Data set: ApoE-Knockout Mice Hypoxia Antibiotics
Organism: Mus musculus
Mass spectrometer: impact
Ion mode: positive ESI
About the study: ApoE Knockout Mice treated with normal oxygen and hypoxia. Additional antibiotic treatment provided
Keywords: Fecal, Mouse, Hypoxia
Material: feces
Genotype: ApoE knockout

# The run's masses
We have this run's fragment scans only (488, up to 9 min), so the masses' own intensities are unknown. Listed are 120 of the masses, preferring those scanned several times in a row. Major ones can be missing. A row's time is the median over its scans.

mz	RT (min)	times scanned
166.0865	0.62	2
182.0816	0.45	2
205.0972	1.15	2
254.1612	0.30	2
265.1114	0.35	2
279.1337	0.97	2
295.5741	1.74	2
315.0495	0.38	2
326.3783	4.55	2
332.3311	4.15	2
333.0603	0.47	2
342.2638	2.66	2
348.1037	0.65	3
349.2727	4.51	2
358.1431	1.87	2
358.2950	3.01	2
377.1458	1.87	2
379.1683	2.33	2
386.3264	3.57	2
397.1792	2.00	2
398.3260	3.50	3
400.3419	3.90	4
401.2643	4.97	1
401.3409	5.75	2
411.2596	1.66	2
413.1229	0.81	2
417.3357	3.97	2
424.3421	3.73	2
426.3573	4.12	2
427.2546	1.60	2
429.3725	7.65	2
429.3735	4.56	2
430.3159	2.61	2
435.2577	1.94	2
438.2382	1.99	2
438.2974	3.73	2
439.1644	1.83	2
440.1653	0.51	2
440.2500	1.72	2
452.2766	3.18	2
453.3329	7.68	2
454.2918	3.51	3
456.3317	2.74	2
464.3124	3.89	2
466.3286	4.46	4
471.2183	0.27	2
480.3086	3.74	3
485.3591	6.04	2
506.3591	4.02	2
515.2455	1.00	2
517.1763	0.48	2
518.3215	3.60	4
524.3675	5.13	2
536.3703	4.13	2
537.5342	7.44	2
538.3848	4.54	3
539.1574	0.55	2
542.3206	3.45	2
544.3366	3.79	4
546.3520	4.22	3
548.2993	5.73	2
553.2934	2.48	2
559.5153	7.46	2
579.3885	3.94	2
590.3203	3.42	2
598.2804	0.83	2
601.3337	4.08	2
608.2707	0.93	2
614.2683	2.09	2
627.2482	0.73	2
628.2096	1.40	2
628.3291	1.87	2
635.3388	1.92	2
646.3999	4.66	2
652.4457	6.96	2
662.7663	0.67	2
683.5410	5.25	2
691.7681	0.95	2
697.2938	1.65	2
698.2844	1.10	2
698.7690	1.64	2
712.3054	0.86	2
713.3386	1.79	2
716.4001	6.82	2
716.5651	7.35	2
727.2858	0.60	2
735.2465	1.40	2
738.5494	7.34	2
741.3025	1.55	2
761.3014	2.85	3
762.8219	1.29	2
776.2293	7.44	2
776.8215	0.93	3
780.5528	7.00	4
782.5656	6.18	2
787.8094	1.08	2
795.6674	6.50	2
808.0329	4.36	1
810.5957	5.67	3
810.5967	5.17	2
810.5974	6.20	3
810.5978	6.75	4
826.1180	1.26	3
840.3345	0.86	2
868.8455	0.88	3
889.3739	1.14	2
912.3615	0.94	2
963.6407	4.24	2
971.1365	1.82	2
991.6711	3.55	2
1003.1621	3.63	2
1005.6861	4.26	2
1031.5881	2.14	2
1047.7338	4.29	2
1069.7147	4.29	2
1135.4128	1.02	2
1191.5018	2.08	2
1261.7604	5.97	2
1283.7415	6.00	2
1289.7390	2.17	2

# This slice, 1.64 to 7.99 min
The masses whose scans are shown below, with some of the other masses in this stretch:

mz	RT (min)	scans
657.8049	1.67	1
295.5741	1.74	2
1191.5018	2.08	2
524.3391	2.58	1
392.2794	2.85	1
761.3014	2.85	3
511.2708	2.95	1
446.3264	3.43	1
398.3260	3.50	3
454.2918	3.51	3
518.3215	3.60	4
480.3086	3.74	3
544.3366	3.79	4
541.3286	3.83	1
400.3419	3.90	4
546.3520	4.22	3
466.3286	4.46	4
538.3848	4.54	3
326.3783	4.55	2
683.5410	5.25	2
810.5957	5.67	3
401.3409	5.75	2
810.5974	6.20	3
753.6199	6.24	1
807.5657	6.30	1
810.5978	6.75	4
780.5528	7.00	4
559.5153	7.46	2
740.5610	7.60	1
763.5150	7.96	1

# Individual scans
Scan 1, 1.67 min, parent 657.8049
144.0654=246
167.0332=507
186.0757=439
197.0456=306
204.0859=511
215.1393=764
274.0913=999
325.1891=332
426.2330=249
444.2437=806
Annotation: Low-mass fragments fit 144.0654 C6H10NO3+. Formula: undetermined. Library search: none.

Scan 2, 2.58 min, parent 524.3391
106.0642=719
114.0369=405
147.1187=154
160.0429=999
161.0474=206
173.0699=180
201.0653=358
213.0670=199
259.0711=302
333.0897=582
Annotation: Tentative composition C29H50NO5S+. This scan alone may not settle the call. Estimated probability 0.77.
Annotated peaks: 160.0429: C6H10NO2S+; 114.0369: C5H8NS+; 106.0642: C7H8N+

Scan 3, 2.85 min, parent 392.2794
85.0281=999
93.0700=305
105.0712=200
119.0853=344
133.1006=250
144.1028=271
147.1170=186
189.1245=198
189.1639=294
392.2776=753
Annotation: Tentatively the lipid CAR 16:4 (C23H37NO4, [M+H]+). Estimated probability 0.76.
Annotated peaks: 392.2776: C23H38NO4+ precursor; 189.1639: C14H21+; 147.1170: C11H15+; 144.1028: C7H14NO2+; 133.1006: C10H13+; 119.0853: C9H11+; 93.0700: C7H9+; 85.0281: C4H5O2+

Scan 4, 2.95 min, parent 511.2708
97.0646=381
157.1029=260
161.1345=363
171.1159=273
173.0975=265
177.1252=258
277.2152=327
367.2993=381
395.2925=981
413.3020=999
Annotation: Likely formula C27H42O7S ([M+H]+, ion C27H43O7S+). Estimated probability 0.82. Class: Steroids and steroid derivatives.
Annotated peaks: 413.3020: C27H41O3+; 367.2993: C26H39O+; 277.2152: C18H29O2+; 171.1159: C13H15+; 161.1345: C9H21S+; 97.0646: C6H9O+

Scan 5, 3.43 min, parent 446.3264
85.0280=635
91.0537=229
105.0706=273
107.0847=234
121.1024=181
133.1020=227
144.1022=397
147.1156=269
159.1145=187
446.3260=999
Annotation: Tentative composition C27H44NO4+. Estimated probability 0.79.
Annotated peaks: 446.3260: C27H44NO4+ precursor; 147.1156: C11H15+; 144.1022: C7H14NO2+; 133.1020: C10H13+; 121.1024: C9H13+; 107.0847: C8H11+; 105.0706: C8H9+; 91.0537: C7H7+; 85.0280: C4H5O2+

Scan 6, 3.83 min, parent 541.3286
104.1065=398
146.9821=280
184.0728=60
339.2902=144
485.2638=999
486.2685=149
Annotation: Neutral losses: C4H8 to 485.2638. Low-mass fragments fit 104.1065 C5H14NO+. Often a marker: 104.1065 (choline); isomers are possible. Formula: undetermined. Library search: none.

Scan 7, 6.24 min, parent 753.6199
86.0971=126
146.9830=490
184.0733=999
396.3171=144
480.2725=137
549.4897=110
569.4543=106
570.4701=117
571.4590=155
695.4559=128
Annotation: Tentatively the lipid SM 39:2;O2 (C44H87N2O6P, [M+H-H2O]+). Estimated probability 0.56.
Annotated peaks: 571.4590: C32H64N2O4P+; 184.0733: C5H15NO4P+; 146.9830: C4H4O4P+; 86.0971: C5H12N+

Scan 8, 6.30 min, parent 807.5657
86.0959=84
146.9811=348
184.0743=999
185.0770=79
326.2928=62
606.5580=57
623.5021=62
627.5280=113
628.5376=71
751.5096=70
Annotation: Tentative composition C45H80N2O8P+. Estimated probability 0.76. Class: Glycerophospholipids.
Annotated peaks: 86.0959: C5H12N+

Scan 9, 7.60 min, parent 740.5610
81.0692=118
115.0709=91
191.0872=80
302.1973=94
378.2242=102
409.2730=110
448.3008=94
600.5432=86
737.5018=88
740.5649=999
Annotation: Tentative composition C42H79NO7P+. This scan alone may not settle the call.

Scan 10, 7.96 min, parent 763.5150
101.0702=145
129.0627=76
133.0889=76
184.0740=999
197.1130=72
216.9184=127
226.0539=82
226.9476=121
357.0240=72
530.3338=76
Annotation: Tentatively the lipid PS 33:2 (C39H72NO10P, [M+NH4]+). This scan alone may not settle the call. Estimated probability 0.67.
Annotated peaks: 197.1130: C6H17N2O5+; 184.0740: C5H15NO4P+; 101.0702: C4H9N2O+

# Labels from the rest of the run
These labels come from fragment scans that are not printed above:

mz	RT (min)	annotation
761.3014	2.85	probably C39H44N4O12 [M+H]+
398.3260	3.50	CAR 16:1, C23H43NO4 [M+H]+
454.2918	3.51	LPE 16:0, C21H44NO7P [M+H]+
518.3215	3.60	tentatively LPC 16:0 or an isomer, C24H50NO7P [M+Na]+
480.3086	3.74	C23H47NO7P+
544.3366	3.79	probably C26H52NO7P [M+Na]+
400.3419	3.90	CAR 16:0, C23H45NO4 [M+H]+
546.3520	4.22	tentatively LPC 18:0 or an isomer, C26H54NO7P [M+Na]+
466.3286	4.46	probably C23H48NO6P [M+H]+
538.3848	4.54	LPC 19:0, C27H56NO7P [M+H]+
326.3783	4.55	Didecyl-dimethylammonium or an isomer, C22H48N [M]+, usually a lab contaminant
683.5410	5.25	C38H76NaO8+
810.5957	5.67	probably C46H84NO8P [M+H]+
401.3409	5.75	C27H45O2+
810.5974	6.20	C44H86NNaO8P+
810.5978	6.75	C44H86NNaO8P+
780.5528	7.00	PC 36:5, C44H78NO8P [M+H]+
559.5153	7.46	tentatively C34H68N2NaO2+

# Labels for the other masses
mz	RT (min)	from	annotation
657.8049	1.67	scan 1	unknown
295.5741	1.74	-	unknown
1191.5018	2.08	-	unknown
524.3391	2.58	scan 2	tentatively C29H50NO5S+
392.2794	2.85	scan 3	tentatively CAR 16:4, C23H37NO4 [M+H]+
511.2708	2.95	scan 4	probably C27H42O7S [M+H]+
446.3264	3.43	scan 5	tentatively C27H44NO4+
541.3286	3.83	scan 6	unknown
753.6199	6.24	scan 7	tentatively SM 39:2;O2, C44H87N2O6P [M+H-H2O]+
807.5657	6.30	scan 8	tentatively C45H80N2O8P+
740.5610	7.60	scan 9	tentatively C42H79NO7P+
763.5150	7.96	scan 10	tentatively PS 33:2, C39H72NO10P [M+NH4]+